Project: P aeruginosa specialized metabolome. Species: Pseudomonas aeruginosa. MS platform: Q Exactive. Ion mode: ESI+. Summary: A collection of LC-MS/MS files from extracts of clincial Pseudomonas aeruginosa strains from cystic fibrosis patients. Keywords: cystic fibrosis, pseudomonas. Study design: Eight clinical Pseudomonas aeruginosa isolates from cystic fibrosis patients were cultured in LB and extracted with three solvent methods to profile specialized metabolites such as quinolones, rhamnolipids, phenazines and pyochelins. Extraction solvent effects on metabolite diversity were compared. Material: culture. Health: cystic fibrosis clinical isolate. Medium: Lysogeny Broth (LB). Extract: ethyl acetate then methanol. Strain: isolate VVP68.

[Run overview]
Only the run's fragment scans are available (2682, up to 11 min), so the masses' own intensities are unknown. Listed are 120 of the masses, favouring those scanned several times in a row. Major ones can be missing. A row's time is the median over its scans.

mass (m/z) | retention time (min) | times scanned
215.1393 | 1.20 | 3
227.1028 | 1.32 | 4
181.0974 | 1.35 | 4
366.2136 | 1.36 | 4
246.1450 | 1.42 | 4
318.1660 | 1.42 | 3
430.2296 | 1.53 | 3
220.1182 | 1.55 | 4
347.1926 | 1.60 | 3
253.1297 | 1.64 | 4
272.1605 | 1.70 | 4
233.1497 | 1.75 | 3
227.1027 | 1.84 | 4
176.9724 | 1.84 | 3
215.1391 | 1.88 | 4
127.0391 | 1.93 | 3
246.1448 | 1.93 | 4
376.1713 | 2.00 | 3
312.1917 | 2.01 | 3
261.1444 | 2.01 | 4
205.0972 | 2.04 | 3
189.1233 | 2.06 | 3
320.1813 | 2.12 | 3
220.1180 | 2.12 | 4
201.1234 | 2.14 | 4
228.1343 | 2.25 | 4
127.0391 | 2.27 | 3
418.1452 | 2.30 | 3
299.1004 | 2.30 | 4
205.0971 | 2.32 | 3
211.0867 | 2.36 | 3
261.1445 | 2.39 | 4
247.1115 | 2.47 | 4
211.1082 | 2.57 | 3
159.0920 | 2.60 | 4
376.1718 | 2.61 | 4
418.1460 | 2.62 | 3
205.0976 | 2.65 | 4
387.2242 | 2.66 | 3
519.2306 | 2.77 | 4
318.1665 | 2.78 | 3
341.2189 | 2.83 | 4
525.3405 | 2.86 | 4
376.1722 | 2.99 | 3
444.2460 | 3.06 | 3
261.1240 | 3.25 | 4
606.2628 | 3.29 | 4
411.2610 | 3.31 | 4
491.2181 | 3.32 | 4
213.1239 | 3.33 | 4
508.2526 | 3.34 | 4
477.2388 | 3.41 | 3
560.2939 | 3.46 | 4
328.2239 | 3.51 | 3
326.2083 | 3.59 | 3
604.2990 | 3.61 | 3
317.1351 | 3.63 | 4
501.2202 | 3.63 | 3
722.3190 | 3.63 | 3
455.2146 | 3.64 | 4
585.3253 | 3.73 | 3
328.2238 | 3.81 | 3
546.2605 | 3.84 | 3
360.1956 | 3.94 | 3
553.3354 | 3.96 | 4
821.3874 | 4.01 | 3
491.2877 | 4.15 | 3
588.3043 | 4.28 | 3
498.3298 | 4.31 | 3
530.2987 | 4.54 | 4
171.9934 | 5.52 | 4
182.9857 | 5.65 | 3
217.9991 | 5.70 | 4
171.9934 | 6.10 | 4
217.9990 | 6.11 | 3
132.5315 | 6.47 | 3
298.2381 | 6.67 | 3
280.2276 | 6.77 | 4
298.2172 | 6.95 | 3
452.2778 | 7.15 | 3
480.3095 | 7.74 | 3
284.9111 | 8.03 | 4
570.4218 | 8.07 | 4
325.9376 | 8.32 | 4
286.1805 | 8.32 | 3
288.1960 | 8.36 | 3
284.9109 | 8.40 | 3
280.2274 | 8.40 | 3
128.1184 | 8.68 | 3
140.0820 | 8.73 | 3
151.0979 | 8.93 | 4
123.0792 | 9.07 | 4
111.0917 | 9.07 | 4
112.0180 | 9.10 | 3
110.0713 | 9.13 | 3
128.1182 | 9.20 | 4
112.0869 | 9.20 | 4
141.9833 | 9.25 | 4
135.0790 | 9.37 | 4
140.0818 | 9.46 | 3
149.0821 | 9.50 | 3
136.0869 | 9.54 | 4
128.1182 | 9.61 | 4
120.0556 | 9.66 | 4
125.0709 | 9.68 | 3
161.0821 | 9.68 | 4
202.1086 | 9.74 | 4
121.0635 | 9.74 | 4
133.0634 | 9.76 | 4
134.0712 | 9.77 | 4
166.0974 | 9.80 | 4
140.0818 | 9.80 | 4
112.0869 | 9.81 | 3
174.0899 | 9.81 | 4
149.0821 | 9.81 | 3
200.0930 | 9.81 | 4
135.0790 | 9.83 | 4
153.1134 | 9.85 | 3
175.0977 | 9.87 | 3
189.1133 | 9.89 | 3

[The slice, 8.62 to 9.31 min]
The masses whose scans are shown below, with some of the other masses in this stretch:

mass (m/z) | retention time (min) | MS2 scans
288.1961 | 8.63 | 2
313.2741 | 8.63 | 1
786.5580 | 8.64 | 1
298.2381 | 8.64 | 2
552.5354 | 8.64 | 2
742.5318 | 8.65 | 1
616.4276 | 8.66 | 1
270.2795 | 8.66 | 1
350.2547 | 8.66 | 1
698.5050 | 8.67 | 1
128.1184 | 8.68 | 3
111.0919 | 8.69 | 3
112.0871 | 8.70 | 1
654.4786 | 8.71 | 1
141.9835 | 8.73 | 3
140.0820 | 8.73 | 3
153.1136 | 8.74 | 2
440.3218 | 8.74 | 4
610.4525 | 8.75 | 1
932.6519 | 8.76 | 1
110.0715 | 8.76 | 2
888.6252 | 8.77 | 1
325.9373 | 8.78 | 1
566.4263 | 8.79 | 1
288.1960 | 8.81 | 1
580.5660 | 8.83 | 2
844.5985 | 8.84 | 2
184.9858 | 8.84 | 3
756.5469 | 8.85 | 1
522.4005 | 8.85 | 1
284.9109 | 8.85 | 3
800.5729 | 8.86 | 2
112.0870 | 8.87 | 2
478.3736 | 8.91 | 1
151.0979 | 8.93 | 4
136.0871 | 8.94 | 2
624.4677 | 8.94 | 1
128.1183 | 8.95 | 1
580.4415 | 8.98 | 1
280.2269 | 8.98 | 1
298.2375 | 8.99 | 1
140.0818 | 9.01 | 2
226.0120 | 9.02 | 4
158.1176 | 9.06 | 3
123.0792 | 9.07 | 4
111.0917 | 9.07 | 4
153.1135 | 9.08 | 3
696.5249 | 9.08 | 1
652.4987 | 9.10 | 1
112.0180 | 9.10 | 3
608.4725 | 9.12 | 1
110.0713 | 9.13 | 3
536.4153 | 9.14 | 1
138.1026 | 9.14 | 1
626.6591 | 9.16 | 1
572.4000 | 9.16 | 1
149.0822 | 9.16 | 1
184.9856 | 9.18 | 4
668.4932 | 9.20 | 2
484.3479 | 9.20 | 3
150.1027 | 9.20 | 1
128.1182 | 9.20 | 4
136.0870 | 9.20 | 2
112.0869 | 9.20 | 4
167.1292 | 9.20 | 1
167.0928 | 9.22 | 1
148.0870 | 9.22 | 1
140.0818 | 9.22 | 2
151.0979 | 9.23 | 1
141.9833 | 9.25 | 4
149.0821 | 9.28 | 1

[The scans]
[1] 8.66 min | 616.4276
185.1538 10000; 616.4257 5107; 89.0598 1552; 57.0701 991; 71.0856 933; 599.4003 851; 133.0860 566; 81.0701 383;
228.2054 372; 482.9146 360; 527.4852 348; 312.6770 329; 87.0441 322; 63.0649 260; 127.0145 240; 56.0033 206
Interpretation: [M+NH4]+ of C29H58O12; best candidate, uncertain: CCCCCCCCC(=O)OCCOCCOCCOCCOCCOCCOCCOCCOCCOCCO. Confidence 0.68.
Structure candidates for C29H58O12 [M+NH4]+, most likely first: CCCCCCCCC(=O)OCCOCCOCCOCCOCCOCCOCCOCCOCCOCCO (0.68) | other (0.32)
Peak assignments: 57.0701 = C4H9+ | 71.0856 = C5H11+ | 89.0598 = C4H9O2+ | 133.0860 = C6H13O3+ | 185.1538 = C11H21O2+ | 599.4003 = C29H59O12+ (loss of NH3) | 616.4257 = C29H62NO12+ (precursor)

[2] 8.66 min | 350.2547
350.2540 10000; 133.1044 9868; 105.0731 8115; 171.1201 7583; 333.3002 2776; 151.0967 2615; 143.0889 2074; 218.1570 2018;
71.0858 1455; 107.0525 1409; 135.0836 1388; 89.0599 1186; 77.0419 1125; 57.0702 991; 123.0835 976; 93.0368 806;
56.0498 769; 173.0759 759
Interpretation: Small ions: 89.0599 C4H9O2+, 71.0858 C5H11+, 57.0702 C4H9+, 56.0498 C3H6N+.

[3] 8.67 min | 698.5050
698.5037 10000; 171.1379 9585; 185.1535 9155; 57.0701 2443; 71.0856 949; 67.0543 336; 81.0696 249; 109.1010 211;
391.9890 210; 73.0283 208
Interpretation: Likely CCCCCCCCC(=O)OCCOCCOCCOCCOCCOCCOCCOCCOCCOC(=O)CCCCCCC (C35H68O12, [M+NH4]+). Confidence 0.72.
Structure candidates for C35H68O12 [M+NH4]+, most likely first: CCCCCCCCC(=O)OCCOCCOCCOCCOCCOCCOCCOCCOCCOC(=O)CCCCCCC (0.72) | CCCCCCCCC(=O)OCCOCCOCCOCCOCCOCCOCCOCCOCCOC(=O)C(CC)CCCC (0.04) | other (0.24)
Peak assignments: 57.0701 = C4H9+ | 71.0856 = C5H11+ | 171.1379 = C10H19O2+ | 185.1535 = C11H21O2+ | 698.5037 = C35H72NO12+ (precursor)

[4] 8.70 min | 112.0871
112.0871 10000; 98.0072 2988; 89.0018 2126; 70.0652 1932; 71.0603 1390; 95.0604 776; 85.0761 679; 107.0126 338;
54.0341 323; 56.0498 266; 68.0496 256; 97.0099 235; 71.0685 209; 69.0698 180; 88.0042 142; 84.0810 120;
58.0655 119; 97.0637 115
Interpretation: Ion formula C5H10N3+; adduct and structure open. A better scan would help confirm this.

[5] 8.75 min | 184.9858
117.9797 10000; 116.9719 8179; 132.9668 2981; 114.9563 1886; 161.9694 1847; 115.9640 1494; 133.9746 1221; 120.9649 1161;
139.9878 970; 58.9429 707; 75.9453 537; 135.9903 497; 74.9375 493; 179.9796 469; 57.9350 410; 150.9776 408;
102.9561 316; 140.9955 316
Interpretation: Reads as inorganic or metal-containing ion. Confidence 0.80.

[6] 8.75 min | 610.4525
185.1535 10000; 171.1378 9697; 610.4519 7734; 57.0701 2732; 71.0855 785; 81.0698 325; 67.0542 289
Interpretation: Likely CCCCCCCCC(=O)OCCOCCOCCOCCOCCOCCOCCOC(=O)CCCCCCC (C31H60O10, [M+NH4]+). Confidence 0.72.
Structure candidates for C31H60O10 [M+NH4]+, most likely first: CCCCCCCCC(=O)OCCOCCOCCOCCOCCOCCOCCOC(=O)CCCCCCC (0.72) | CCCCCCCCC(=O)OCCOCCOCCOCCOCCOCCOCCOC(=O)C(CC)CCCC (0.04) | other (0.24)
Peak assignments: 57.0701 = C4H9+ | 71.0855 = C5H11+ | 171.1378 = C10H19O2+ | 185.1535 = C11H21O2+ | 610.4519 = C31H64NO10+ (precursor)

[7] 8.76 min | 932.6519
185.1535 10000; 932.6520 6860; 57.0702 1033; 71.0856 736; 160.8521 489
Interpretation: Tentative composition C46H94NO17+. Confidence 0.60.
Structure candidates for C46H90O17 [M+NH4]+, most likely first: CCCCCCCCC(=O)OCCOCCOCCOCCOCCOCCOCCOCCOCCOCCOCCOCCOCCOCCOC(=O)CCCCCCCC (in silico) (0.23) | other (0.77)
Peak assignments: 57.0702 = C4H9+ | 71.0856 = C5H11+ | 185.1535 = C11H21O2+ | 932.6520 = C46H94NO17+ (precursor)

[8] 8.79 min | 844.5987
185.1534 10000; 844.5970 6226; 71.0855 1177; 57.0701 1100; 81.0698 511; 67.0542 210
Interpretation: Likely CCCCCCCCC(=O)OCCOCCOCCOCCOCCOCCOCCOCCOCCOCCOCCOCCOC(=O)CCCCCCCC (C42H82O15, [M+NH4]+). Confidence 0.72. Class: Glycerolipids.
Structure candidates for C42H82O15 [M+NH4]+, most likely first: CCCCCCCCC(=O)OCCOCCOCCOCCOCCOCCOCCOCCOCCOCCOCCOCCOC(=O)CCCCCCCC (0.72) | other (0.28)
Peak assignments: 57.0701 = C4H9+ | 71.0855 = C5H11+ | 81.0698 = C6H9+ | 185.1534 = C11H21O2+ | 844.5970 = C42H86NO15+ (precursor)

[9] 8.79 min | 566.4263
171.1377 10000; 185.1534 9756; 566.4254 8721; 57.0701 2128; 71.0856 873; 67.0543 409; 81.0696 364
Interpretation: [M+NH4]+ of C29H56O9; best candidate, uncertain: CCCCCCCCC(=O)OCCOCCOCCOCCOCCOCCOC(=O)CCCCCCC. Confidence 0.68.
Structure candidates for C29H56O9 [M+NH4]+, most likely first: CCCCCCCCC(=O)OCCOCCOCCOCCOCCOCCOC(=O)CCCCCCC (0.68) | CCCCCCCCC(=O)OCCOCCOCCOCCOCCOCCOC(=O)C(CC)CCCC (0.13) | other (0.19)
Peak assignments: 57.0701 = C4H9+ | 67.0543 = C5H7+ | 71.0856 = C5H11+ | 171.1377 = C10H19O2+ | 185.1534 = C11H21O2+ | 566.4254 = C29H60NO9+ (precursor)

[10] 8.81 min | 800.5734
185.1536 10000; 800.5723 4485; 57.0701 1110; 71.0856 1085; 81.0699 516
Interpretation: [M+NH4]+ of C40H78O14; best candidate, uncertain: CCCCCCCCC(=O)OCCOCCOCCOCCOCCOCCOCCOCCOCCOCCOCCOC(=O)CCCCCCCC. Confidence 0.54.
Structure candidates for C40H78O14 [M+NH4]+, most likely first: CCCCCCCCC(=O)OCCOCCOCCOCCOCCOCCOCCOCCOCCOCCOCCOC(=O)CCCCCCCC (0.54) | other (0.46)
Peak assignments: 57.0701 = C4H9+ | 71.0856 = C5H11+ | 81.0699 = C6H9+ | 185.1536 = C11H21O2+ | 800.5723 = C40H82NO14+ (precursor)

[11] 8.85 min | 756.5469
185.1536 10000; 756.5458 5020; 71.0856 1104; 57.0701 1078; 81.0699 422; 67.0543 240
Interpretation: Likely CCCCCCCCC(=O)OCCOCCOCCOCCOCCOCCOCCOCCOCCOCCOC(=O)CCCCCCCC (C38H74O13, [M+NH4]+). Confidence 0.72. Class: Glycerolipids.
Structure candidates for C38H74O13 [M+NH4]+, most likely first: CCCCCCCCC(=O)OCCOCCOCCOCCOCCOCCOCCOCCOCCOCCOC(=O)CCCCCCCC (0.72) | other (0.28)
Peak assignments: 57.0701 = C4H9+ | 71.0856 = C5H11+ | 81.0699 = C6H9+ | 185.1536 = C11H21O2+ | 756.5458 = C38H78NO13+ (precursor)

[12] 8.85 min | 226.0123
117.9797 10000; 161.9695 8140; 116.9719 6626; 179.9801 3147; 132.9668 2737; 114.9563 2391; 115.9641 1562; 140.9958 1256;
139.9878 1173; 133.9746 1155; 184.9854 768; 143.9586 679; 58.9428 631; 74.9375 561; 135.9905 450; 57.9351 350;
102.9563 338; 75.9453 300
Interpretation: Reads as inorganic or metal-containing ion. Confidence 0.80.

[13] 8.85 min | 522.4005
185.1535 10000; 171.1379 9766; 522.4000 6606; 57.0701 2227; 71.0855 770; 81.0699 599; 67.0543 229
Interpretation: Likely CCCCCCCCC(=O)OCCOCCOCCOCCOCCOC(=O)CCCCCCC (C27H52O8, [M+NH4]+). Confidence 0.75. Class: Glycerolipids.
Structure candidates for C27H52O8 [M+NH4]+, most likely first: CCCCCCCCC(=O)OCCOCCOCCOCCOCCOC(=O)CCCCCCC (0.75) | other (0.25)
Peak assignments: 57.0701 = C4H9+ | 71.0855 = C5H11+ | 81.0699 = C6H9+ | 171.1379 = C10H19O2+ | 185.1535 = C11H21O2+ | 522.4000 = C27H56NO8+ (precursor)

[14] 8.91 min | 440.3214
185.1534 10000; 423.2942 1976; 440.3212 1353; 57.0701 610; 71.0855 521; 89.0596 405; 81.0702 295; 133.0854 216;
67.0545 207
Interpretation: [M+NH4]+ of C21H42O8; best candidate, uncertain: CCCCCCCCC(=O)OCCOCCOCCOCCOCCOCCO. Confidence 0.64.
Structure candidates for C21H42O8 [M+NH4]+, most likely first: CCCCCCCCC(=O)OCCOCCOCCOCCOCCOCCO (0.64) | CC(CC(=O)OCCOCCOCCOCCOCCOCCO)CC(C)(C)C (0.05) | other (0.31)
Peak assignments: 57.0701 = C4H9+ | 71.0855 = C5H11+ | 89.0596 = C4H9O2+ | 185.1534 = C11H21O2+ | 423.2942 = C21H43O8+ (loss of NH3) | 440.3212 = C21H46NO8+ (precursor)

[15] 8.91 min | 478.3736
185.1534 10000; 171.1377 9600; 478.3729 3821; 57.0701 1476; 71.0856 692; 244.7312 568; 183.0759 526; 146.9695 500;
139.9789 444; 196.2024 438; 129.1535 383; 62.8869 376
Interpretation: Likely 2-[2-[2-(2-octanoyloxyethoxy)ethoxy]ethoxy]ethyl nonanoate, CCCCCCCCC(=O)OCCOCCOCCOCCOC(=O)CCCCCCC (C25H48O7, [M+NH4]+). Confidence 0.74. Class: Fatty Acyls.
Structure candidates for C25H48O7 [M+NH4]+, most likely first: 2-[2-[2-(2-octanoyloxyethoxy)ethoxy]ethoxy]ethyl nonanoate, CCCCCCCCC(=O)OCCOCCOCCOCCOC(=O)CCCCCCC (0.74) | CCCCCCCCC(=O)OCCOCCOCCOCCOC(=O)C(CC)CCCC (0.08) | other (0.18)
Peak assignments: 57.0701 = C4H9+ | 71.0856 = C5H11+ | 171.1377 = C10H19O2+ | 185.1534 = C11H21O2+ | 478.3729 = C25H52NO7+ (precursor)

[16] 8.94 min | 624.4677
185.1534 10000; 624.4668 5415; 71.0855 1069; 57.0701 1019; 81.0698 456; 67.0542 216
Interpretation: [M+NH4]+ of C32H62O10; best candidate, uncertain: CCCCCCCCC(=O)OCCOCCOCCOCCOCCOCCOCCOC(=O)CCCCCCCC. Confidence 0.51.
Structure candidates for C32H62O10 [M+NH4]+, most likely first: CCCCCCCCC(=O)OCCOCCOCCOCCOCCOCCOCCOC(=O)CCCCCCCC (0.51) | other (0.49)
Peak assignments: 57.0701 = C4H9+ | 71.0855 = C5H11+ | 81.0698 = C6H9+ | 185.1534 = C11H21O2+ | 624.4668 = C32H66NO10+ (precursor)

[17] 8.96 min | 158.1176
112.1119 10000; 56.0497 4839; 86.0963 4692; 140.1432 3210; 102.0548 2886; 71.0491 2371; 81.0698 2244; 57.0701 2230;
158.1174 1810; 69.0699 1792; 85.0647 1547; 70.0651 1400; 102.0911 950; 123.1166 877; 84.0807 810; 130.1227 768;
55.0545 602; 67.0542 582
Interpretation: Ion C8H16NO2+, likely [M+H]+ of C8H15NO2; structure open. Confidence 0.84.
Peak assignments: 55.0545 = C4H7+ | 56.0497 = C3H6N+ | 57.0701 = C4H9+ | 67.0542 = C5H7+ (loss of C3H9NO2) | 69.0699 = C5H9+ (loss of C3H7NO2) | 70.0651 = C4H8N+ (loss of C4H8O2) | 71.0491 = C4H7O+ (loss of C4H9NO) | 81.0698 = C6H9+ (loss of C2H7NO2) | 84.0807 = C5H10N+ (loss of C3H6O2) | 85.0647 = C5H9O+ (loss of C3H7NO) | 86.0963 = C5H12N+ (loss of C3H4O2) | 102.0548 = C4H8NO2+ (loss of C4H8) | 102.0911 = C5H12NO+ (loss of C3H4O) | 112.1119 = C7H14N+ (loss of CH2O2) | 130.1227 = C7H16NO+ (loss of CO) | 158.1174 = C8H16NO2+ (precursor)

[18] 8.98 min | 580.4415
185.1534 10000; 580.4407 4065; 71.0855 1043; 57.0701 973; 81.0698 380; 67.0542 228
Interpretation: Likely CCCCCCCCC(=O)OCCOCCOCCOCCOCCOCCOC(=O)CCCCCCCC (C30H58O9, [M+NH4]+). Confidence 0.77. Class: Glycerolipids.
Structure candidates for C30H58O9 [M+NH4]+, most likely first: CCCCCCCCC(=O)OCCOCCOCCOCCOCCOCCOC(=O)CCCCCCCC (0.77) | other (0.23)
Peak assignments: 57.0701 = C4H9+ | 71.0855 = C5H11+ | 185.1534 = C11H21O2+ | 580.4407 = C30H62NO9+ (precursor)

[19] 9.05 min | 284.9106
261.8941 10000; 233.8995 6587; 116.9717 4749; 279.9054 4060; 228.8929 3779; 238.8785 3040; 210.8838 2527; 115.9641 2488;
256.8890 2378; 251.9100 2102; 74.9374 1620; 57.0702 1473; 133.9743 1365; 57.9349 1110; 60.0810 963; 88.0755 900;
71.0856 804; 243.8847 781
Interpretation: Reads as inorganic or metal-containing ion. Confidence 0.80.

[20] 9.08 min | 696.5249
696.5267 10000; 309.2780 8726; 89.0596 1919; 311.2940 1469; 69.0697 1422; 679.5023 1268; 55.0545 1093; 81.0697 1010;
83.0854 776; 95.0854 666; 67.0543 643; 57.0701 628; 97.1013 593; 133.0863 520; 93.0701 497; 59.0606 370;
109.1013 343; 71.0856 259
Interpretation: [M+NH4]+ of C36H70O11; a weak lead is CCCCCCCCC=CCCCCCCCC(=O)OCCOCCOCCOCCOCCOCCOCCOCCOCCO or something close to it. Confidence 0.61.
Peak assignments: 55.0545 = C4H7+ | 57.0701 = C4H9+ | 67.0543 = C5H7+ | 69.0697 = C5H9+ | 81.0697 = C6H9+ | 83.0854 = C6H11+ | 89.0596 = C4H9O2+ | 93.0701 = C7H9+ | 95.0854 = C7H11+ | 97.1013 = C7H13+ | 133.0863 = C6H13O3+ | 309.2780 = C20H37O2+ | 311.2940 = C20H39O2+ | 679.5023 = C36H71O11+ (loss of NH3) | 696.5267 = C36H74NO11+ (precursor)

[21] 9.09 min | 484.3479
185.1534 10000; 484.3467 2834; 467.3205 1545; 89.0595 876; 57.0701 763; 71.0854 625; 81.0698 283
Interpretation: Likely CCCCCCCCC(=O)OCCOCCOCCOCCOCCOCCOCCO (C23H46O9, [M+NH4]+). Confidence 0.72.
Structure candidates for C23H46O9 [M+NH4]+, most likely first: CCCCCCCCC(=O)OCCOCCOCCOCCOCCOCCOCCO (0.72) | other (0.28)
Peak assignments: 57.0701 = C4H9+ | 71.0854 = C5H11+ | 89.0595 = C4H9O2+ | 185.1534 = C11H21O2+ | 467.3205 = C23H47O9+ (loss of NH3) | 484.3467 = C23H50NO9+ (precursor)

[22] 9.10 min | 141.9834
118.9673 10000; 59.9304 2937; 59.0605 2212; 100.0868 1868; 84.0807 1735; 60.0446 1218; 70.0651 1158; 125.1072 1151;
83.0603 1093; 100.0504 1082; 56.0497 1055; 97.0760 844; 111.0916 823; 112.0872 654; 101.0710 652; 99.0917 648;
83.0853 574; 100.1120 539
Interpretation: Likely chromium adduct ion: CrC2H6N2O2+. A better scan would help confirm this. Confidence 0.69.

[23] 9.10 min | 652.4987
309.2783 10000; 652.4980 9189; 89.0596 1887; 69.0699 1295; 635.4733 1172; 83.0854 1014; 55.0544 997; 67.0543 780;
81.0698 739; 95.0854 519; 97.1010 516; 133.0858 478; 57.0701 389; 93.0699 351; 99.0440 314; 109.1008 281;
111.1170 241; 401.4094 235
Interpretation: [M+NH4]+ of C34H66O10; a weak lead is CCCCCCCCC=CCCCCCCCC(=O)OCCOCCOCCOCCOCCOCCOCCOCCO or something close to it. Confidence 0.56.
Peak assignments: 55.0544 = C4H7+ | 67.0543 = C5H7+ | 69.0699 = C5H9+ | 81.0698 = C6H9+ | 83.0854 = C6H11+ | 95.0854 = C7H11+ | 97.1010 = C7H13+ | 309.2783 = C20H37O2+ | 635.4733 = C34H67O10+ (loss of NH3) | 652.4980 = C34H70NO10+ (precursor)

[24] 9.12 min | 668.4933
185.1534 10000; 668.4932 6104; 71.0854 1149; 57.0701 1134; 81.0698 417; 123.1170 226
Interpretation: Likely CCCCCCCCC(=O)OCCOCCOCCOCCOCCOCCOCCOCCOC(=O)CCCCCCCC (C34H66O11, [M+NH4]+). Confidence 0.71.
Structure candidates for C34H66O11 [M+NH4]+, most likely first: CCCCCCCCC(=O)OCCOCCOCCOCCOCCOCCOCCOCCOC(=O)CCCCCCCC (0.71) | other (0.29)
Peak assignments: 57.0701 = C4H9+ | 71.0854 = C5H11+ | 81.0698 = C6H9+ | 185.1534 = C11H21O2+ | 668.4932 = C34H70NO11+ (precursor)

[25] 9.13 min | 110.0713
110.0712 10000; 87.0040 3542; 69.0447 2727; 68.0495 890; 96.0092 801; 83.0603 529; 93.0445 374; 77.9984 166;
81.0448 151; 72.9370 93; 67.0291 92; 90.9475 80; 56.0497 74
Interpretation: Ion formula C5H8N3+; adduct and structure open. Confidence 1.00.
Peak assignments: 68.0495 = C4H6N+ (loss of CH2N2) | 69.0447 = C3H5N2+ (loss of C2H3N) | 81.0448 = C4H5N2+ (loss of CH3N) | 83.0603 = C4H7N2+ (loss of HCN) | 93.0445 = C5H5N2+ (loss of NH3) | 110.0712 = C5H8N3+ (precursor)

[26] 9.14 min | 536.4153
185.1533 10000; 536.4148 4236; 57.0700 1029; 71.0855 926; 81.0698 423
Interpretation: [M+NH4]+ of C28H54O8; best candidate, uncertain: CCCCCCCCC(=O)OCCOCCOCCOCCOCCOC(=O)CCCCCCCC. Confidence 0.57.
Structure candidates for C28H54O8 [M+NH4]+, most likely first: CCCCCCCCC(=O)OCCOCCOCCOCCOCCOC(=O)CCCCCCCC (0.57) | other (0.43)
Peak assignments: 57.0700 = C4H9+ | 71.0855 = C5H11+ | 81.0698 = C6H9+ | 185.1533 = C11H21O2+ | 536.4148 = C28H58NO8+ (precursor)

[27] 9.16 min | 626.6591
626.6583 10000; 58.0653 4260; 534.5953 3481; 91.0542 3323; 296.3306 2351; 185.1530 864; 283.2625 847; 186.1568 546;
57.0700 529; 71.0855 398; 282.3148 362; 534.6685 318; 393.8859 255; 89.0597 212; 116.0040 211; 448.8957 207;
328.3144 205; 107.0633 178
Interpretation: [M]+ of C44H84N; a weak lead is benzyl-methyl-dioctadecylazanium, CCCCCCCCCCCCCCCCCC[N+](C)(CCCCCCCCCCCCCCCCCC)Cc1ccccc1 or something close to it. Confidence 0.65.
Peak assignments: 57.0700 = C4H9+ | 58.0653 = C3H8N+ | 71.0855 = C5H11+ | 91.0542 = C7H7+ | 282.3148 = C19H40N+ | 296.3306 = C20H42N+ | 534.5953 = C37H76N+ (loss of C7H8) | 626.6583 = C44H84N+ (precursor)

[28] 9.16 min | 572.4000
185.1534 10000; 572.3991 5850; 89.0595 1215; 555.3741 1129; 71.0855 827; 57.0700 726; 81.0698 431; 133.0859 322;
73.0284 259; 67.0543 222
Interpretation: Likely CCCCCCCCC(=O)OCCOCCOCCOCCOCCOCCOCCOCCOCCO (C27H54O11, [M+NH4]+). Confidence 0.71.
Structure candidates for C27H54O11 [M+NH4]+, most likely first: CCCCCCCCC(=O)OCCOCCOCCOCCOCCOCCOCCOCCOCCO (0.71) | other (0.29)
Peak assignments: 57.0700 = C4H9+ | 71.0855 = C5H11+ | 81.0698 = C6H9+ | 89.0595 = C4H9O2+ | 185.1534 = C11H21O2+ | 555.3741 = C27H55O11+ (loss of NH3) | 572.3991 = C27H58NO11+ (precursor)

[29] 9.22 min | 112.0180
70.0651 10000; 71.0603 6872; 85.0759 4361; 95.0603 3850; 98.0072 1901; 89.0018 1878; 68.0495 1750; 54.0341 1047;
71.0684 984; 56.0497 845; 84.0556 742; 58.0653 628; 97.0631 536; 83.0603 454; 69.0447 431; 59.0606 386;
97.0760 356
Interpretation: No confident match or formula.

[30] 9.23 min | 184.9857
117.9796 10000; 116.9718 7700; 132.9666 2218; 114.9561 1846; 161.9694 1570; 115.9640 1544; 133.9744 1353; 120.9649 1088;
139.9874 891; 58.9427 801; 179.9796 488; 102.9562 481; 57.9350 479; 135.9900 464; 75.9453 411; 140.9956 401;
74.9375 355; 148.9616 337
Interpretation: Reads as inorganic or metal-containing ion. Confidence 0.80.

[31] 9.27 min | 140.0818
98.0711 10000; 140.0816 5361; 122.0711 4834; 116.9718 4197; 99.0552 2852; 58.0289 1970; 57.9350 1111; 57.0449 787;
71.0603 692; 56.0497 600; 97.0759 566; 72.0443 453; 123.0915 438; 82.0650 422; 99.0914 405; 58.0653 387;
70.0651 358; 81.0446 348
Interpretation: Ion C6H10N3O+, likely [M+H]+ of C6H9N3O; structure open. Confidence 0.85.
Peak assignments: 56.0497 = C3H6N+ (loss of C3H4N2O) | 57.0449 = C2H5N2+ (loss of C4H5NO) | 58.0289 = C2H4NO+ (loss of C4H6N2) | 71.0603 = C3H7N2+ (loss of C3H3NO) | 72.0443 = C3H6NO+ (loss of C3H4N2) | 82.0650 = C5H8N+ (loss of CH2N2O) | 97.0759 = C5H9N2+ (loss of HNCO) | 98.0711 = C4H8N3+ (loss of C2H2O) | 99.0552 = C4H7N2O+ (loss of C2H3N) | 122.0711 = C6H8N3+ (loss of H2O) | 140.0816 = C6H10N3O+ (precursor)

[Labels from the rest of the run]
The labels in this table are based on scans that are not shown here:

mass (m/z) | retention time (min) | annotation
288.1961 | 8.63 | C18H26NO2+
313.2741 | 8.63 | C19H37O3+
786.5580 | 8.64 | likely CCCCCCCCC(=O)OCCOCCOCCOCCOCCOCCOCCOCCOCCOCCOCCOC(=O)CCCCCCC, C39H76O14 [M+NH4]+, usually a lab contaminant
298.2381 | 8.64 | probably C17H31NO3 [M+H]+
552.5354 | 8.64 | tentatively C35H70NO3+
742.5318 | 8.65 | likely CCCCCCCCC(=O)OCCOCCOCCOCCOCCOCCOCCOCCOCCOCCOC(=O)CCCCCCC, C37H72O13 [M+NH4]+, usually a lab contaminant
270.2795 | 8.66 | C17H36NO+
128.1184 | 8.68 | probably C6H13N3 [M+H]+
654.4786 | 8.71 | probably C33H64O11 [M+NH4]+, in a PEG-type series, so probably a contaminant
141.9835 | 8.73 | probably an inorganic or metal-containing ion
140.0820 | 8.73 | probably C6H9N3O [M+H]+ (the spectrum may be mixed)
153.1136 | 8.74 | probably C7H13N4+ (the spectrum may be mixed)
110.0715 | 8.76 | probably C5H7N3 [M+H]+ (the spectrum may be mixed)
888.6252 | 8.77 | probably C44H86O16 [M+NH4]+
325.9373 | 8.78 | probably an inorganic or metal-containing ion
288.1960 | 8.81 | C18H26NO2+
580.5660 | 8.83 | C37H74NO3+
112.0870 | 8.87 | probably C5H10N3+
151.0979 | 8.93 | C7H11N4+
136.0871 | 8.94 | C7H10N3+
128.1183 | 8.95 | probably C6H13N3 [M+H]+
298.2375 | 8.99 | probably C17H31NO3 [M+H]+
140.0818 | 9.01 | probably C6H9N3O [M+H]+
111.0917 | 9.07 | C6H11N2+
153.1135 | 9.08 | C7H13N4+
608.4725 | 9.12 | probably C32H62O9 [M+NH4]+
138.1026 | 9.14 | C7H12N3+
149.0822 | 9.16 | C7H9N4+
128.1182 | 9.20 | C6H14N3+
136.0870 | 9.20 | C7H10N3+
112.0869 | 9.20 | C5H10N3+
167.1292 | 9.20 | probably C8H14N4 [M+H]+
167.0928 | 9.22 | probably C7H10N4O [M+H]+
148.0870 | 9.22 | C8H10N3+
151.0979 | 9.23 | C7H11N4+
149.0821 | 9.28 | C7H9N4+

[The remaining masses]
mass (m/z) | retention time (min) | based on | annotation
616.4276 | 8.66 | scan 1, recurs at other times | tentatively CCCCCCCCC(=O)OCCOCCOCCOCCOCCOCCOCCOCCOCCOCCO, C29H58O12 [M+NH4]+, usually a lab contaminant (perhaps background, or a peak's tail)
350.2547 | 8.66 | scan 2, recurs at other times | unknown (perhaps background, or a peak's tail)
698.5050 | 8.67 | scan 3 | likely CCCCCCCCC(=O)OCCOCCOCCOCCOCCOCCOCCOCCOCCOC(=O)CCCCCCC, C35H68O12 [M+NH4]+, usually a lab contaminant
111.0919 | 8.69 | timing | probably [M+H-NH3]+ of the molecule that gives 128.1184 (C6H13N3)
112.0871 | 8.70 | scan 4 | probably C5H10N3+
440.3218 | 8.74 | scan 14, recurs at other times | tentatively CCCCCCCCC(=O)OCCOCCOCCOCCOCCOCCO, C21H42O8 [M+NH4]+, usually a lab contaminant (perhaps background, or a peak's tail)
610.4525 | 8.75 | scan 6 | likely CCCCCCCCC(=O)OCCOCCOCCOCCOCCOCCOCCOC(=O)CCCCCCC, C31H60O10 [M+NH4]+, usually a lab contaminant
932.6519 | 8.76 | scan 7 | tentatively C46H94NO17+
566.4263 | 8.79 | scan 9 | tentatively CCCCCCCCC(=O)OCCOCCOCCOCCOCCOCCOC(=O)CCCCCCC, C29H56O9 [M+NH4]+, usually a lab contaminant
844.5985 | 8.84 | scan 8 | likely CCCCCCCCC(=O)OCCOCCOCCOCCOCCOCCOCCOCCOCCOCCOCCOCCOC(=O)CCCCCCCC, C42H82O15 [M+NH4]+, usually a lab contaminant
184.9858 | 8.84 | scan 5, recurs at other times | probably an inorganic or metal-containing ion (perhaps background, or a peak's tail)
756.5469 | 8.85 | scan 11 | likely CCCCCCCCC(=O)OCCOCCOCCOCCOCCOCCOCCOCCOCCOCCOC(=O)CCCCCCCC, C38H74O13 [M+NH4]+, usually a lab contaminant
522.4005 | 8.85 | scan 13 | likely CCCCCCCCC(=O)OCCOCCOCCOCCOCCOC(=O)CCCCCCC, C27H52O8 [M+NH4]+, usually a lab contaminant
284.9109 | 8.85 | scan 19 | probably an inorganic or metal-containing ion
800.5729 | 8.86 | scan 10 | tentatively CCCCCCCCC(=O)OCCOCCOCCOCCOCCOCCOCCOCCOCCOCCOCCOC(=O)CCCCCCCC, C40H78O14 [M+NH4]+, usually a lab contaminant
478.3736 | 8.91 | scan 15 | likely 2-[2-[2-(2-octanoyloxyethoxy)ethoxy]ethoxy]ethyl nonanoate, C25H48O7 [M+NH4]+, usually a lab contaminant
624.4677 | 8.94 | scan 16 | tentatively CCCCCCCCC(=O)OCCOCCOCCOCCOCCOCCOCCOC(=O)CCCCCCCC, C32H62O10 [M+NH4]+, usually a lab contaminant
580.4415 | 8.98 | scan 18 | likely CCCCCCCCC(=O)OCCOCCOCCOCCOCCOCCOC(=O)CCCCCCCC, C30H58O9 [M+NH4]+, usually a lab contaminant
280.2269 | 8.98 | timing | probably [M+H-H2O]+ of the molecule that gives 298.2375 (C17H31NO3)
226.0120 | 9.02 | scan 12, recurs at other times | probably an inorganic or metal-containing ion (perhaps background, or a peak's tail)
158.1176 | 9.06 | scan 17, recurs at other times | probably C8H15NO2 [M+H]+ (perhaps background, or a peak's tail)
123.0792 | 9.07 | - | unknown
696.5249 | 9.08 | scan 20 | tentatively CCCCCCCCC=CCCCCCCCC(=O)OCCOCCOCCOCCOCCOCCOCCOCCOCCO or an isomer, C36H70O11 [M+NH4]+, usually a lab contaminant
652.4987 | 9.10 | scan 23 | tentatively CCCCCCCCC=CCCCCCCCC(=O)OCCOCCOCCOCCOCCOCCOCCOCCO or an isomer, C34H66O10 [M+NH4]+, usually a lab contaminant
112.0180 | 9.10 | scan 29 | unknown
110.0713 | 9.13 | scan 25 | C5H8N3+
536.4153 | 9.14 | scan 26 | tentatively CCCCCCCCC(=O)OCCOCCOCCOCCOCCOC(=O)CCCCCCCC, C28H54O8 [M+NH4]+, usually a lab contaminant
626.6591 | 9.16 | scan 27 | tentatively benzyl-methyl-dioctadecylazanium or an isomer, C44H84N [M]+, usually a lab contaminant
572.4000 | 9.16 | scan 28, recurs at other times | likely CCCCCCCCC(=O)OCCOCCOCCOCCOCCOCCOCCOCCOCCO, C27H54O11 [M+NH4]+, usually a lab contaminant (perhaps background, or a peak's tail)
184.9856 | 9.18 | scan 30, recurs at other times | probably an inorganic or metal-containing ion (perhaps background, or a peak's tail)
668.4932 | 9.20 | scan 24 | likely CCCCCCCCC(=O)OCCOCCOCCOCCOCCOCCOCCOCCOC(=O)CCCCCCCC, C34H66O11 [M+NH4]+, usually a lab contaminant
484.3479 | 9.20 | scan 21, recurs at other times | likely CCCCCCCCC(=O)OCCOCCOCCOCCOCCOCCOCCO, C23H46O9 [M+NH4]+, usually a lab contaminant (perhaps background, or a peak's tail)
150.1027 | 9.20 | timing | probably [M+H-NH3]+ of the molecule that gives 167.1292 (C8H14N4)
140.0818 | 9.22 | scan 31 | probably C6H9N3O [M+H]+
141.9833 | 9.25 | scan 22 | probably a chromium adduct ion

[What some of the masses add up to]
- At 8.68 min, 2 masses probably come from one molecule, C6H13N3: 128.1184 [M+H]+ and 111.0919 [M+H-NH3]+.
- At 8.99 min, 2 masses probably come from one molecule, C17H31NO3: 298.2375 [M+H]+ and 280.2269 [M+H-H2O]+.
- At 9.20 min, 2 masses probably come from one molecule, C8H14N4: 167.1292 [M+H]+ and 150.1027 [M+H-NH3]+.